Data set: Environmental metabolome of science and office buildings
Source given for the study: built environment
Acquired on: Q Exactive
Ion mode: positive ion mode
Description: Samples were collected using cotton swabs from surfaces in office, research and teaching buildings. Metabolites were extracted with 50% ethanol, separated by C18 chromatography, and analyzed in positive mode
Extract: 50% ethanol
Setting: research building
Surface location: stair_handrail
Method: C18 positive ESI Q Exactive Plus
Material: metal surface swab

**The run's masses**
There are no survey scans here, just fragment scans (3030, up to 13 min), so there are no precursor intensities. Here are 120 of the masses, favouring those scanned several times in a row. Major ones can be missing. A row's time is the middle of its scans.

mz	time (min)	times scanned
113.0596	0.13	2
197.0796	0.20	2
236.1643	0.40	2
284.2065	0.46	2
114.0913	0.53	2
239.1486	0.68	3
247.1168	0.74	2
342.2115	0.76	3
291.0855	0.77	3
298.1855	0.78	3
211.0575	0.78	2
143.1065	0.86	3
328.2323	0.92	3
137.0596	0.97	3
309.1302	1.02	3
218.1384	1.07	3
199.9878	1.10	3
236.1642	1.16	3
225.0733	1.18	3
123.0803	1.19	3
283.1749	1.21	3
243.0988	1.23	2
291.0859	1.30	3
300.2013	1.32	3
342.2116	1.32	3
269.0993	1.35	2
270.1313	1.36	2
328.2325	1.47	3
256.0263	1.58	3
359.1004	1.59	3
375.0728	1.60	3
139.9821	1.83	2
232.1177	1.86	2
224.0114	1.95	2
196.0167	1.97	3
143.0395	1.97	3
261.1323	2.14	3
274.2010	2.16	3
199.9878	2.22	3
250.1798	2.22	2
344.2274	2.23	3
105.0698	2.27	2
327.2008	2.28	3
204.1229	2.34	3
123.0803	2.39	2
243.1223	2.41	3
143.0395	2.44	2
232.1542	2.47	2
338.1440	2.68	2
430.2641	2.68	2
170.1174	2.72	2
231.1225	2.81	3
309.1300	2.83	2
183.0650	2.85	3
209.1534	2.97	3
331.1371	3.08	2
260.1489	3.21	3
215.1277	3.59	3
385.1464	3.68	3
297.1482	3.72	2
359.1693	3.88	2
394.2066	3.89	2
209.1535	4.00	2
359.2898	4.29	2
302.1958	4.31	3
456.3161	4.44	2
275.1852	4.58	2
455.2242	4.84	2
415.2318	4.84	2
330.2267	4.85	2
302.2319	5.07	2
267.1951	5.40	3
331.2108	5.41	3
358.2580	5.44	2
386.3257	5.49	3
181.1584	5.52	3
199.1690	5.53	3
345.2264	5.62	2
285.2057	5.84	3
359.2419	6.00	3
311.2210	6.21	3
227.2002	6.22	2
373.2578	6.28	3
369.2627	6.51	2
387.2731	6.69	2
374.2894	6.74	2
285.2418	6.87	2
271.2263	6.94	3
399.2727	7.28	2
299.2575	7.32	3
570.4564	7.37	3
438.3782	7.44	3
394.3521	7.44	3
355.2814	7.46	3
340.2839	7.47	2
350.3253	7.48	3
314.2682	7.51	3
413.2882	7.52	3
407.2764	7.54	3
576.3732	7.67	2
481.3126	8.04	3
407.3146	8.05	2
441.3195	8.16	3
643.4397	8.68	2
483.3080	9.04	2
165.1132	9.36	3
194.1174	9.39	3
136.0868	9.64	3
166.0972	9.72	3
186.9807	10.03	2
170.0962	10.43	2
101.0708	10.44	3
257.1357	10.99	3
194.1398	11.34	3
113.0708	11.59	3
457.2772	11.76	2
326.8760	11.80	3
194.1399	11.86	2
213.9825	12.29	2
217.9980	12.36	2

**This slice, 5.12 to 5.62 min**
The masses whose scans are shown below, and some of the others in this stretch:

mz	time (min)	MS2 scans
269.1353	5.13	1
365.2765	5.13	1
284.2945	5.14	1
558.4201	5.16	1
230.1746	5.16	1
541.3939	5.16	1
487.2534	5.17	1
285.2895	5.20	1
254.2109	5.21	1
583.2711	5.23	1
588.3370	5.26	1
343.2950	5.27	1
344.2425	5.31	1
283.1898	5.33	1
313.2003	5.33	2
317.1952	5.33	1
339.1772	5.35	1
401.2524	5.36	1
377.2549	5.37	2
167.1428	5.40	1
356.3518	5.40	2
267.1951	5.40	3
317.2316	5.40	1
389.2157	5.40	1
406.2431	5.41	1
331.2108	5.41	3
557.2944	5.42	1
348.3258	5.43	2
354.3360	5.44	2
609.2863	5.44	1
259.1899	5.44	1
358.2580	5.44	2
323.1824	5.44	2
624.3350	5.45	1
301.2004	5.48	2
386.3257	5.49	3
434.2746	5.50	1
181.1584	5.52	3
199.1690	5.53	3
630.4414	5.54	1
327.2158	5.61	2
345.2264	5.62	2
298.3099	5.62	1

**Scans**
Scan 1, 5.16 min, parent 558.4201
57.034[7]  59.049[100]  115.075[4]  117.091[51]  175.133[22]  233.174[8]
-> Best structure, with high confidence: PPG (9), CC(O)COC(C)COC(C)COC(C)COC(C)COC(C)COC(C)COC(C)COC(C)CO (C27H56O10, [M+NH4]+). (p = 0.97). Likely class: Organooxygen compounds.
Fragment ions:
233.174: C12H25O4+
175.133: C9H19O3+
117.091: C6H13O2+
115.075: C6H11O2+
59.049: C3H7O+
57.034: C3H5O+
Candidates for C27H56O10 [M+NH4]+, with the chance of each:
PPG (9), CC(O)COC(C)COC(C)COC(C)COC(C)COC(C)COC(C)COC(C)COC(C)CO (97%)
other (3%)

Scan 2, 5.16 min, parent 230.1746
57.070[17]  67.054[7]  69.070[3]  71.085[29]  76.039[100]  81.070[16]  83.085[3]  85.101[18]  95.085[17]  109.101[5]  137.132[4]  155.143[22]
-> Level 2: Gly-C10:0 | C12H23NO3 | [M+H]+ | CCCCCCCCCC(=O)NCC(=O)O. (Carboxylic acids and derivatives).
Fragment ions:
155.143: C10H19O+ from *C(=O)CCCCCCCCC
137.132: C10H17+ (C2H7NO3 lost)
95.085: C7H11+ (C5H13NO3 lost)
85.101: C6H13+ from *CCCCCC
83.085: C6H11+ (C6H13NO3 lost)
81.070: C6H9+ (C6H15NO3 lost)
76.039: C2H6NO2+ (C10H18O lost)
71.085: C5H11+ from *CCCCC
69.070: C5H9+ (C7H15NO3 lost)
67.054: C5H7+ (C7H17NO3 lost)
57.070: C4H9+ from *CCCC

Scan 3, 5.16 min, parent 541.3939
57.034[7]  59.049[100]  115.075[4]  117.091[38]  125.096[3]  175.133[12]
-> Appears at about the same time as scan 1, and together they fit one molecule, C27H56O10, as [M+NH4]+ there and [M+H]+ here. [M+H]+, C27H56O10, C(OC(C)CO)C(C)OCC(C)OCC(C)OCC(C)OCC(C)OCC(C)OCC(C)OCC(C)O, PPG (9) [level 2]. Belongs to Organic oxygen compounds > Organooxygen compounds.
Fragment ions:
175.133: C9H19O3+
117.091: C6H13O2+
115.075: C6H11O2+
59.049: C3H7O+
57.034: C3H5O+

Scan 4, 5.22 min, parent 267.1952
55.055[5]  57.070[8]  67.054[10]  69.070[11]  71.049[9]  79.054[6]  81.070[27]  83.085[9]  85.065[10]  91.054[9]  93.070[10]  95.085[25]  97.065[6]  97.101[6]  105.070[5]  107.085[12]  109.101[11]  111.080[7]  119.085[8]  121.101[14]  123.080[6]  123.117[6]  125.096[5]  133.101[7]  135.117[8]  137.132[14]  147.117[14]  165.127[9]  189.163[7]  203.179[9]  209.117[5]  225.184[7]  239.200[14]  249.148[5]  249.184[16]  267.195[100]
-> Ion formula C16H27O3+; adduct and structure open. (p = 1.00).
Fragment ions:
267.195: precursor
249.184: C16H25O2+ (H2O lost)
239.200: C15H27O2+ (CO lost)
225.184: C14H25O2+ (C2H2O lost)
209.117: C12H17O3+ (C4H10 lost)
203.179: C15H23+ (CH2O2 + H2O lost)
189.163: C14H21+ (C2H6O3 lost)
165.127: C11H17O+ (C5H10O2 lost)
147.117: C11H15+ (C5H12O3 lost)
137.132: C10H17+ (C6H10O3 lost)
135.117: C10H15+ (C6H12O3 lost)
133.101: C10H13+ (C6H14O3 lost)
125.096: C8H13O+ (C8H14O2 lost)
123.117: C9H15+ (C7H12O3 lost)
123.080: C8H11O+ (C8H16O2 lost)
121.101: C9H13+ (C7H14O3 lost)
119.085: C9H11+ (C7H16O3 lost)
111.080: C7H11O+ (C9H16O2 lost)
109.101: C8H13+ (C8H14O3 lost)
107.085: C8H11+ (C8H16O3 lost)
105.070: C8H9+ (C8H18O3 lost)
97.101: C7H13+ (C9H14O3 lost)
97.065: C6H9O+ (C10H18O2 lost)
95.085: C7H11+ (C9H16O3 lost)
93.070: C7H9+ (C9H18O3 lost)
91.054: C7H7+ (C9H20O3 lost)
85.065: C5H9O+ (C11H18O2 lost)
83.085: C6H11+ (C10H16O3 lost)
81.070: C6H9+ (C10H18O3 lost)
79.054: C6H7+ (C10H20O3 lost)
71.049: C4H7O+ (C12H20O2 lost)
69.070: C5H9+ (C11H18O3 lost)
67.054: C5H7+
57.070: C4H9+
55.055: C4H7+

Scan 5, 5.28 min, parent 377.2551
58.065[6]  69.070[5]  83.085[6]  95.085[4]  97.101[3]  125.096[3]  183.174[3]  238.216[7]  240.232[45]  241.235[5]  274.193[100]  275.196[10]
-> By mass alone: 83.085 C6H11+, 58.065 C3H8N+.

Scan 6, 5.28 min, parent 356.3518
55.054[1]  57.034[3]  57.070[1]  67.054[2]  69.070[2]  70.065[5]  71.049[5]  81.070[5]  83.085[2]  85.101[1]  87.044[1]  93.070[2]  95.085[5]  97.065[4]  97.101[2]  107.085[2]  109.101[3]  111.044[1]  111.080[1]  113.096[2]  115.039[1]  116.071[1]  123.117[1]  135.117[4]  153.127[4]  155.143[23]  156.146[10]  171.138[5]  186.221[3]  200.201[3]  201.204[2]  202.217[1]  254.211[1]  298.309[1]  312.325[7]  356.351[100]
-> Ion formula probably C22H46NO2+. (p = 0.76).
Fragment ions:
356.351: precursor
312.325: C20H42NO+ (C2H4O lost)
298.309: C19H40NO+ (C3H6O lost)
202.217: C12H28NO+ (C10H18O lost)
200.201: C12H26NO+ (C10H20O lost)
186.221: C12H28N+ (C10H18O2 lost)
171.138: C10H19O2+ (C12H27N lost)
155.143: C10H19O+
153.127: C10H17O+
135.117: C10H15+
123.117: C9H15+
116.071: C5H10NO2+
113.096: C7H13O+
111.080: C7H11O+
109.101: C8H13+
107.085: C8H11+
97.101: C7H13+
97.065: C6H9O+
95.085: C7H11+
93.070: C7H9+
87.044: C4H7O2+
85.101: C6H13+
83.085: C6H11+
81.070: C6H9+
71.049: C4H7O+
70.065: C4H8N+
69.070: C5H9+
67.054: C5H7+
57.070: C4H9+
57.034: C3H5O+
55.054: C4H7+

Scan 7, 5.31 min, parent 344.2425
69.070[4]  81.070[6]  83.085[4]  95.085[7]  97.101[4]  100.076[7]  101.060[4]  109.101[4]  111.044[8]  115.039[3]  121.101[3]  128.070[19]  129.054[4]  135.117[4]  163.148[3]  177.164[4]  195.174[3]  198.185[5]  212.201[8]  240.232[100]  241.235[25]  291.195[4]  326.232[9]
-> Ion formula C18H34NO5+; adduct and structure open. (p = 0.93).
Fragment ions:
326.232: C18H32NO4+ (H2O lost)
240.232: C15H30NO+ (C3H4O4 lost)
212.201: C13H26NO+ (C5H8O4 lost)
198.185: C12H24NO+ (C6H10O4 lost)
111.044: C6H7O2+
97.101: C7H13+
95.085: C7H11+
83.085: C6H11+
81.070: C6H9+

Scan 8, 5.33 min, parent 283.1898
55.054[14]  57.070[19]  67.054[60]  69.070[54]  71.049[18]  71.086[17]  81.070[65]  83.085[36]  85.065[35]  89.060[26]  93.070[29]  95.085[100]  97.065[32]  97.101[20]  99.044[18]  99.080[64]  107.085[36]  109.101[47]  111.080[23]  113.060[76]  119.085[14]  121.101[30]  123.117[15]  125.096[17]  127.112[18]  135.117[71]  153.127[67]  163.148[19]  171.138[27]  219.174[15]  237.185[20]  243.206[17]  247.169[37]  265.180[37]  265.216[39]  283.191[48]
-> Ion formula C16H27O4+; adduct and structure open. (p = 0.99).
Fragment ions:
283.191: precursor
265.180: C16H25O3+ (H2O lost)
247.169: C16H23O2+ (2 H2O lost)
237.185: C15H25O2+ (CH2O2 lost)
219.174: C15H23O+ (CH2O2 + H2O lost)
171.138: C10H19O2+ (C6H8O2 lost)
163.148: C12H19+ (C4H8O4 lost)
153.127: C10H17O+ (C6H10O3 lost)
135.117: C10H15+ (C6H12O4 lost)
127.112: C8H15O+ (C8H12O3 lost)
125.096: C8H13O+ (C8H14O3 lost)
123.117: C9H15+ (C7H12O4 lost)
121.101: C9H13+ (C7H14O4 lost)
119.085: C9H11+ (C7H16O4 lost)
113.060: C6H9O2+ (C10H18O2 lost)
111.080: C7H11O+ (C9H16O3 lost)
109.101: C8H13+ (C8H14O4 lost)
107.085: C8H11+ (C8H16O4 lost)
99.080: C6H11O+ (C10H16O3 lost)
99.044: C5H7O2+ (C11H20O2 lost)
97.101: C7H13+ (C9H14O4 lost)
97.065: C6H9O+ (C10H18O3 lost)
95.085: C7H11+ (C9H16O4 lost)
93.070: C7H9+ (C9H18O4 lost)
85.065: C5H9O+ (C11H18O3 lost)
83.085: C6H11+
81.070: C6H9+
71.086: C5H11+
71.049: C4H7O+
69.070: C5H9+
67.054: C5H7+
57.070: C4H9+
55.054: C4H7+

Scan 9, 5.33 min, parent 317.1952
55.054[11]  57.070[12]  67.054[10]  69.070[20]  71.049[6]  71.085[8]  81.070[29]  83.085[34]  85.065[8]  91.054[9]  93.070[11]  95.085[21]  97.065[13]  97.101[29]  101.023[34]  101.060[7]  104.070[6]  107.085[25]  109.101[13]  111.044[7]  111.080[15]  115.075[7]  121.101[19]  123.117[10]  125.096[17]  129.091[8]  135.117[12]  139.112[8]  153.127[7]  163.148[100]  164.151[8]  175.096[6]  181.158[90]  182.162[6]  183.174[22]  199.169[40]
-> C16H29O6+; most likely C16H28O6 as [M+H]+. No structure assigned. (p = 0.92). Likely class: Fatty Acyls.
Fragment ions:
199.169: C12H23O2+ (C4H6O4 lost)
183.174: C12H23O+ (C4H6O5 lost)
181.158: C12H21O+ (C4H8O5 lost)
175.096: C8H15O4+ (C8H14O2 lost)
163.148: C12H19+ (C4H10O6 lost)
153.127: C10H17O+ (C6H12O5 lost)
139.112: C9H15O+ (C7H14O5 lost)
135.117: C10H15+ (C6H14O6 lost)
129.091: C7H13O2+ (C9H16O4 lost)
125.096: C8H13O+ (C8H16O5 lost)
123.117: C9H15+ (C7H14O6 lost)
121.101: C9H13+ (C7H16O6 lost)
115.075: C6H11O2+
111.080: C7H11O+
111.044: C6H7O2+
109.101: C8H13+
107.085: C8H11+
101.060: C5H9O2+
101.023: C4H5O3+
97.101: C7H13+
97.065: C6H9O+
95.085: C7H11+
93.070: C7H9+
91.054: C7H7+
85.065: C5H9O+
83.085: C6H11+
81.070: C6H9+
71.085: C5H11+
71.049: C4H7O+
69.070: C5H9+
67.054: C5H7+
57.070: C4H9+
55.054: C4H7+
Candidates for C16H28O6 [M+H]+, with the chance of each:
12-(3-carboxypropanoyloxy)dodecanoic acid, O=C(O)CCCCCCCCCCCOC(=O)CCC(=O)O (20%)
other (80%)

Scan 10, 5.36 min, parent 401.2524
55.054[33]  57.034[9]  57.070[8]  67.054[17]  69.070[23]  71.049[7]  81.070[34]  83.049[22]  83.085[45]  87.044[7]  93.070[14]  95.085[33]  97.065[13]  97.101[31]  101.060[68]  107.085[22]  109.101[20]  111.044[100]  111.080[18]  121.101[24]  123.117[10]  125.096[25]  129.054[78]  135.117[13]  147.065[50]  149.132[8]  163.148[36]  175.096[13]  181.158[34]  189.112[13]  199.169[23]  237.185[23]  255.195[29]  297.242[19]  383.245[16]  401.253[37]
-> Ion formula C21H37O7+; adduct and structure open. (p = 0.95).
Fragment ions:
401.253: precursor
297.242: C18H33O3+ (C3H4O4 lost)
255.195: C15H27O3+ (C6H10O4 lost)
237.185: C15H25O2+ (C6H12O5 lost)
199.169: C12H23O2+
189.112: C9H17O4+
181.158: C12H21O+
175.096: C8H15O4+
163.148: C12H19+
149.132: C11H17+
147.065: C6H11O4+
135.117: C10H15+
129.054: C6H9O3+
125.096: C8H13O+
123.117: C9H15+
121.101: C9H13+
111.080: C7H11O+
111.044: C6H7O2+
109.101: C8H13+
107.085: C8H11+
101.060: C5H9O2+
97.101: C7H13+
97.065: C6H9O+
95.085: C7H11+
93.070: C7H9+
87.044: C4H7O2+
83.085: C6H11+
83.049: C5H7O+
81.070: C6H9+
71.049: C4H7O+
69.070: C5H9+
67.054: C5H7+
57.070: C4H9+
57.034: C3H5O+
55.054: C4H7+

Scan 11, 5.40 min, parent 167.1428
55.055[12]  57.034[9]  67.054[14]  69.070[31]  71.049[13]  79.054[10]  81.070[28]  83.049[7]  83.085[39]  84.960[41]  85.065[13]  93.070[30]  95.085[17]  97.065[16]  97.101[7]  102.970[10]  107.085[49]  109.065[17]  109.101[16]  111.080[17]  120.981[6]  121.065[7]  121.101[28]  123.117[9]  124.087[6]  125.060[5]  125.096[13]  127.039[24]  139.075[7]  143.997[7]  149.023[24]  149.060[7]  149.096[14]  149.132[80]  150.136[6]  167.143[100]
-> Ion formula C11H19O+; adduct and structure open. (p = 1.00).
Fragment ions:
167.143: precursor
149.132: C11H17+ (H2O lost)
125.096: C8H13O+ (C3H6 lost)
123.117: C9H15+ (C2H4O lost)
121.101: C9H13+ (C2H6O lost)
111.080: C7H11O+ (C4H8 lost)
109.101: C8H13+ (C3H6O lost)
109.065: C7H9O+ (C4H10 lost)
107.085: C8H11+ (C3H8O lost)
97.101: C7H13+ (C4H6O lost)
97.065: C6H9O+ (C5H10 lost)
95.085: C7H11+ (C4H8O lost)
93.070: C7H9+ (C4H10O lost)
85.065: C5H9O+ (C6H10 lost)
83.085: C6H11+ (C5H8O lost)
83.049: C5H7O+ (C6H12 lost)
81.070: C6H9+ (C5H10O lost)
79.054: C6H7+ (C5H12O lost)
71.049: C4H7O+ (C7H12 lost)
69.070: C5H9+ (C6H10O lost)
67.054: C5H7+ (C6H12O lost)
57.034: C3H5O+ (C8H14 lost)
55.055: C4H7+ (C7H12O lost)

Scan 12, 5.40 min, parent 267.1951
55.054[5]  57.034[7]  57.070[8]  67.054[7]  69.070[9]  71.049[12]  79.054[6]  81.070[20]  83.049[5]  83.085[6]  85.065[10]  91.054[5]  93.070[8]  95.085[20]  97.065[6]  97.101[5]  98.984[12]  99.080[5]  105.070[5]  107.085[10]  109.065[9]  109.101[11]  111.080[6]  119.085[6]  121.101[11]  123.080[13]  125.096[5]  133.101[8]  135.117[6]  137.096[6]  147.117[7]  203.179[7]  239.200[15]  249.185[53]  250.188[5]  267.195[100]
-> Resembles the [M+H-2H2O]+ spectrum of FA 18:2;O3 (m/z 293.2111); the precursor differs by -C2H2. Ion formula C16H27O3+. The scaffold is a hypothesis.
Fragment ions:
267.195: precursor
249.185: C16H25O2+ (H2O lost)
203.179: C15H23+ (CH2O2 + H2O lost)
147.117: C11H15+ (C5H12O3 lost)
137.096: C9H13O+ (C7H14O2 lost)
135.117: C10H15+ (C6H12O3 lost)
133.101: C10H13+ (C6H14O3 lost)
125.096: C8H13O+ (C8H14O2 lost)
123.080: C8H11O+ (C8H16O2 lost)
121.101: C9H13+ (C7H14O3 lost)
119.085: C9H11+ (C7H16O3 lost)
111.080: C7H11O+ (C9H16O2 lost)
109.101: C8H13+ (C8H14O3 lost)
109.065: C7H9O+ (C9H18O2 lost)
107.085: C8H11+ (C8H16O3 lost)
105.070: C8H9+ (C8H18O3 lost)
99.080: C6H11O+ (C10H16O2 lost)
97.101: C7H13+ (C9H14O3 lost)
97.065: C6H9O+ (C10H18O2 lost)
95.085: C7H11+ (C9H16O3 lost)
93.070: C7H9+ (C9H18O3 lost)
91.054: C7H7+ (C9H20O3 lost)
83.085: C6H11+ (C10H16O3 lost)
83.049: C5H7O+ (C11H20O2 lost)
81.070: C6H9+ (C10H18O3 lost)
79.054: C6H7+ (C10H20O3 lost)
71.049: C4H7O+ (C12H20O2 lost)
69.070: C5H9+ (C11H18O3 lost)
67.054: C5H7+
57.070: C4H9+
55.054: C4H7+

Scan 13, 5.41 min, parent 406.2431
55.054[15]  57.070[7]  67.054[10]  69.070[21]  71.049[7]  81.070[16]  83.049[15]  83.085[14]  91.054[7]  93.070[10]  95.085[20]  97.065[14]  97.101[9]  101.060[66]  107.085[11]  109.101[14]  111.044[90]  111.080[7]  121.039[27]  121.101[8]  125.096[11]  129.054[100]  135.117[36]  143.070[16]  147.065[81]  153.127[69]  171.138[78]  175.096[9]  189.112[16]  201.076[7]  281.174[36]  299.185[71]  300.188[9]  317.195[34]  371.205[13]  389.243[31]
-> C19H36NO8+; most likely C19H32O8 as [M+NH4]+. No structure assigned. (p = 0.97).
Fragment ions:
371.205: C19H31O7+ (H2O + NH3 lost)
317.195: C16H29O6+ (C3H7NO2 lost)
299.185: C16H27O5+ (C3H9NO3 lost)
281.174: C16H25O4+
201.076: C9H13O5+
189.112: C9H17O4+
175.096: C8H15O4+
171.138: C10H19O2+
153.127: C10H17O+
147.065: C6H11O4+
143.070: C7H11O3+
135.117: C10H15+
129.054: C6H9O3+
125.096: C8H13O+
121.101: C9H13+
111.080: C7H11O+
111.044: C6H7O2+
109.101: C8H13+
107.085: C8H11+
101.060: C5H9O2+
97.101: C7H13+
97.065: C6H9O+
95.085: C7H11+
93.070: C7H9+
91.054: C7H7+
83.085: C6H11+
83.049: C5H7O+
81.070: C6H9+
71.049: C4H7O+
69.070: C5H9+
67.054: C5H7+
57.070: C4H9+
55.054: C4H7+

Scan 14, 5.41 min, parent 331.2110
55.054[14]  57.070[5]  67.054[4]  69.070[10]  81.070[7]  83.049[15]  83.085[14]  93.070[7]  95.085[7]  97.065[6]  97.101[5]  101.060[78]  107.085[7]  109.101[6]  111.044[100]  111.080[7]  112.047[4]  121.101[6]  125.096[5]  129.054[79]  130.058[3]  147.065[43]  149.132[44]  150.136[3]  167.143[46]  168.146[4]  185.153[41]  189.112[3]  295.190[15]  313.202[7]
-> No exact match. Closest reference: 3-hydroxyundecanoyl glutamic acid, CCCCCCCCC(O)CC(=O)NC(CCC(=O)O)C(=O)O ([M+H]+ 332.2068), shifted by -0.9952 (+CH -N). Ion C17H31O6+, neutral C17H30O6. The scaffold is a hypothesis.
Fragment ions:
295.190: C17H27O4+ (2 H2O lost)
167.143: C11H19O+ (C6H12O5 lost)
149.132: C11H17+ (C6H14O6 lost)
147.065: C6H11O4+ (C11H20O2 lost)
129.054: C6H9O3+
121.101: C9H13+
111.080: C7H11O+
109.101: C8H13+
107.085: C8H11+
101.060: C5H9O2+
97.101: C7H13+
97.065: C6H9O+
95.085: C7H11+
93.070: C7H9+
83.085: C6H11+
83.049: C5H7O+
81.070: C6H9+
69.070: C5H9+
67.054: C5H7+
57.070: C4H9+
55.054: C4H7+

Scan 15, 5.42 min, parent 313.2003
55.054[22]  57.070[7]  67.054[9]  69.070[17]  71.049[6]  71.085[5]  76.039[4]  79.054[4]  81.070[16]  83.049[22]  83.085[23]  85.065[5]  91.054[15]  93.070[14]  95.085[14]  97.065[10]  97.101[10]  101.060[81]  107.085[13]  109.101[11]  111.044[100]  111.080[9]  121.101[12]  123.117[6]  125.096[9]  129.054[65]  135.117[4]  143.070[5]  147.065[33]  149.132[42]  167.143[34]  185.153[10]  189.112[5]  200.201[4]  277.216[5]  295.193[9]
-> Ion formula C17H29O5+; adduct and structure open. (p = 0.99).
Fragment ions:
189.112: C9H17O4+ (C8H12O lost)
185.153: C11H21O2+ (C6H8O3 lost)
167.143: C11H19O+ (C6H10O4 lost)
149.132: C11H17+ (C6H12O5 lost)
147.065: C6H11O4+ (C11H18O lost)
143.070: C7H11O3+ (C10H18O2 lost)
135.117: C10H15+ (C7H14O5 lost)
129.054: C6H9O3+ (C11H20O2 lost)
125.096: C8H13O+ (C9H16O4 lost)
123.117: C9H15+ (C8H14O5 lost)
121.101: C9H13+ (C8H16O5 lost)
111.080: C7H11O+
111.044: C6H7O2+
109.101: C8H13+
107.085: C8H11+
101.060: C5H9O2+
97.101: C7H13+
97.065: C6H9O+
95.085: C7H11+
93.070: C7H9+
91.054: C7H7+
85.065: C5H9O+
83.085: C6H11+
83.049: C5H7O+
81.070: C6H9+
79.054: C6H7+
71.085: C5H11+
71.049: C4H7O+
69.070: C5H9+
67.054: C5H7+
57.070: C4H9+
55.054: C4H7+

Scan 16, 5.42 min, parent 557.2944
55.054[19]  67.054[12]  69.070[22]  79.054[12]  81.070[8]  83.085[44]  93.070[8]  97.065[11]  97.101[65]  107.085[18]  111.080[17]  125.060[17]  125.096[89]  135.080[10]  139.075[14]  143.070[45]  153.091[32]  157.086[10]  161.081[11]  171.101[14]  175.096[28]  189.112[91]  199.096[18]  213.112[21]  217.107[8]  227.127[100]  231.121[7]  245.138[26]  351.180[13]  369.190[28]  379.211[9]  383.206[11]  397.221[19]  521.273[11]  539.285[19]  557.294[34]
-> Ion formula C28H45O11+; adduct and structure open. (p = 0.95).
Fragment ions:
557.294: precursor
539.285: C28H43O10+ (H2O lost)
521.273: C28H41O9+ (2 H2O lost)
397.221: C21H33O7+ (C7H12O4 lost)
383.206: C20H31O7+ (C8H14O4 lost)
379.211: C21H31O6+ (C7H14O5 lost)
369.190: C19H29O7+ (C9H16O4 lost)
351.180: C19H27O6+
245.138: C12H21O5+
231.121: C11H19O5+
227.127: C12H19O4+
217.107: C10H17O5+
213.112: C11H17O4+
199.096: C10H15O4+
189.112: C9H17O4+
175.096: C8H15O4+
171.101: C9H15O3+
161.081: C7H13O4+
157.086: C8H13O3+
153.091: C9H13O2+
143.070: C7H11O3+
139.075: C8H11O2+
135.080: C9H11O+
125.096: C8H13O+
125.060: C7H9O2+
111.080: C7H11O+
107.085: C8H11+
97.101: C7H13+
97.065: C6H9O+
93.070: C7H9+
83.085: C6H11+
81.070: C6H9+
79.054: C6H7+
69.070: C5H9+
67.054: C5H7+
55.054: C4H7+

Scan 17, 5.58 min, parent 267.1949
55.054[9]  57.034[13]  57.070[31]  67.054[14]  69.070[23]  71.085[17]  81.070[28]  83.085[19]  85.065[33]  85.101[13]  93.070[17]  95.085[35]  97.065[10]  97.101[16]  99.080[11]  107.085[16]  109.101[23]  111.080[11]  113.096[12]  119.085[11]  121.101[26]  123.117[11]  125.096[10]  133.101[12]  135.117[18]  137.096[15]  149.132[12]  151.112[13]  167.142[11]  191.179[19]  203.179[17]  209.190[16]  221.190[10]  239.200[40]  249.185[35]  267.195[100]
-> Ion formula C16H27O3+; adduct and structure open. (p = 1.00).
Fragment ions:
267.195: precursor
249.185: C16H25O2+ (H2O lost)
239.200: C15H27O2+ (CO lost)
221.190: C15H25O+ (CH2O2 lost)
209.190: C14H25O+ (C2H2O2 lost)
203.179: C15H23+ (CH2O2 + H2O lost)
191.179: C14H23+ (C2H4O3 lost)
167.142: C11H19O+ (C5H8O2 lost)
151.112: C10H15O+ (C6H12O2 lost)
149.132: C11H17+ (C5H10O3 lost)
137.096: C9H13O+ (C7H14O2 lost)
135.117: C10H15+ (C6H12O3 lost)
133.101: C10H13+ (C6H14O3 lost)
125.096: C8H13O+ (C8H14O2 lost)
123.117: C9H15+ (C7H12O3 lost)
121.101: C9H13+ (C7H14O3 lost)
119.085: C9H11+ (C7H16O3 lost)
113.096: C7H13O+ (C9H14O2 lost)
111.080: C7H11O+ (C9H16O2 lost)
109.101: C8H13+ (C8H14O3 lost)
107.085: C8H11+ (C8H16O3 lost)
99.080: C6H11O+ (C10H16O2 lost)
97.101: C7H13+ (C9H14O3 lost)
97.065: C6H9O+ (C10H18O2 lost)
95.085: C7H11+ (C9H16O3 lost)
93.070: C7H9+ (C9H18O3 lost)
85.101: C6H13+ (C10H14O3 lost)
85.065: C5H9O+ (C11H18O2 lost)
83.085: C6H11+ (C10H16O3 lost)
81.070: C6H9+ (C10H18O3 lost)
71.085: C5H11+ (C11H16O3 lost)
69.070: C5H9+ (C11H18O3 lost)
67.054: C5H7+
57.070: C4H9+
57.034: C3H5O+
55.054: C4H7+

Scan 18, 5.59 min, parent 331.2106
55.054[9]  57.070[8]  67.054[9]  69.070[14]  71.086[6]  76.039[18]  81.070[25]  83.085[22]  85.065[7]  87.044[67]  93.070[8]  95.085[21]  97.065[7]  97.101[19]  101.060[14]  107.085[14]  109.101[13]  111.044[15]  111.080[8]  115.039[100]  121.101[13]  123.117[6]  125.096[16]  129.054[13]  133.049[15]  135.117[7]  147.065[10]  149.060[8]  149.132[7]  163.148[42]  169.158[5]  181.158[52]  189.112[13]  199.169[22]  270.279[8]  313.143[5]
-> C17H31O6+; most likely C17H30O6 as [M+H]+. No structure assigned. (p = 0.79).
Fragment ions:
199.169: C12H23O2+ (C5H8O4 lost)
189.112: C9H17O4+ (C8H14O2 lost)
181.158: C12H21O+ (C5H10O5 lost)
169.158: C11H21O+ (C6H10O5 lost)
163.148: C12H19+ (C5H12O6 lost)
149.132: C11H17+ (C6H14O6 lost)
149.060: C9H9O2+
147.065: C6H11O4+ (C11H20O2 lost)
135.117: C10H15+ (C7H16O6 lost)
133.049: C5H9O4+ (C12H22O2 lost)
129.054: C6H9O3+
125.096: C8H13O+
123.117: C9H15+
121.101: C9H13+
115.039: C5H7O3+
111.080: C7H11O+
111.044: C6H7O2+
109.101: C8H13+
107.085: C8H11+
101.060: C5H9O2+
97.101: C7H13+
97.065: C6H9O+
95.085: C7H11+
93.070: C7H9+
87.044: C4H7O2+
85.065: C5H9O+
83.085: C6H11+
81.070: C6H9+
71.086: C5H11+
69.070: C5H9+
67.054: C5H7+
57.070: C4H9+
55.054: C4H7+

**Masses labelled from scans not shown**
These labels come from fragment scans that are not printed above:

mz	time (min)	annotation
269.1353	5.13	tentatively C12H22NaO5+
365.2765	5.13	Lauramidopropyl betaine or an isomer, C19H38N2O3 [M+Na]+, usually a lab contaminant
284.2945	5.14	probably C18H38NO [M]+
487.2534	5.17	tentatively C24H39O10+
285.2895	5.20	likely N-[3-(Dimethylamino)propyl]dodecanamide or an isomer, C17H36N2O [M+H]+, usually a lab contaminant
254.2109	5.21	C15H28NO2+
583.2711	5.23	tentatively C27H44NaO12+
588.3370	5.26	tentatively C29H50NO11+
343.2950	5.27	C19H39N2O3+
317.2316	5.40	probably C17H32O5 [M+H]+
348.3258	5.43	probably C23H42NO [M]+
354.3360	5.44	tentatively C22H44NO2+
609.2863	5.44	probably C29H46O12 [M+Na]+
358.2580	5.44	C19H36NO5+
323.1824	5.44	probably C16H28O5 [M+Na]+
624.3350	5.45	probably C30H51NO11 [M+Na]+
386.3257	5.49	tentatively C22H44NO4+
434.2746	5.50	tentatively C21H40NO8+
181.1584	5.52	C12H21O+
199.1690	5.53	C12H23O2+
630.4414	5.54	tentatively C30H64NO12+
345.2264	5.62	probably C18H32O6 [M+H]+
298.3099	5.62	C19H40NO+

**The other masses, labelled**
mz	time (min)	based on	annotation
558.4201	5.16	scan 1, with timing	probably [M+NH4]+ of the molecule that gives 541.3939 (putatively PPG (9)), usually a lab contaminant
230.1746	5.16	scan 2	putatively Gly-C10:0, C12H23NO3 [M+H]+
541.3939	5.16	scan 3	putatively PPG (9), C27H56O10 [M+H]+, usually a lab contaminant
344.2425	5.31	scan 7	C18H34NO5+
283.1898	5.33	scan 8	C16H27O4+
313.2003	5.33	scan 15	C17H29O5+
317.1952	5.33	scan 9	probably C16H28O6 [M+H]+
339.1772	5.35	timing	probably [M+Na]+ of the molecule that gives 317.1952 (C16H28O6)
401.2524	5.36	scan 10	C21H37O7+
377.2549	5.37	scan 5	unassigned
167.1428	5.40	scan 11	C11H19O+
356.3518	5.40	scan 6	tentatively C22H46NO2+
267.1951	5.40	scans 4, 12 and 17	C16H27O3+
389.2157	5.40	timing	probably [M+H]+ of the molecule that gives 406.2431 (C19H32O8)
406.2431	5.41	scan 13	probably C19H32O8 [M+NH4]+
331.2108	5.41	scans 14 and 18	probably C17H30O6 [M+H]+
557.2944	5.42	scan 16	C28H45O11+
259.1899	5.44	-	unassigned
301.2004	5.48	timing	probably [M+H]+ of the molecule that gives 323.1824 (C16H28O5)
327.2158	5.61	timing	probably [M+H-H2O]+ of the molecule that gives 345.2264 (C18H32O6)

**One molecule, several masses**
- At 5.16 min, 2 masses probably come from one molecule, putatively PPG (9) (C27H56O10), usually a lab contaminant: 541.3939 [M+H]+ and 558.4201 [M+NH4]+.
- At 5.33 min, 2 masses probably come from one molecule, C16H28O6: 317.1952 [M+H]+ and 339.1772 [M+Na]+.
- At 5.41 min, 2 masses probably come from one molecule, C19H32O8: 406.2431 [M+NH4]+ and 389.2157 [M+H]+.
- At 5.44 min, 2 masses probably come from one molecule, C16H28O5: 323.1824 [M+Na]+ and 301.2004 [M+H]+.
- At 5.62 min, 2 masses probably come from one molecule, C18H32O6: 345.2264 [M+H]+ and 327.2158 [M+H-H2O]+.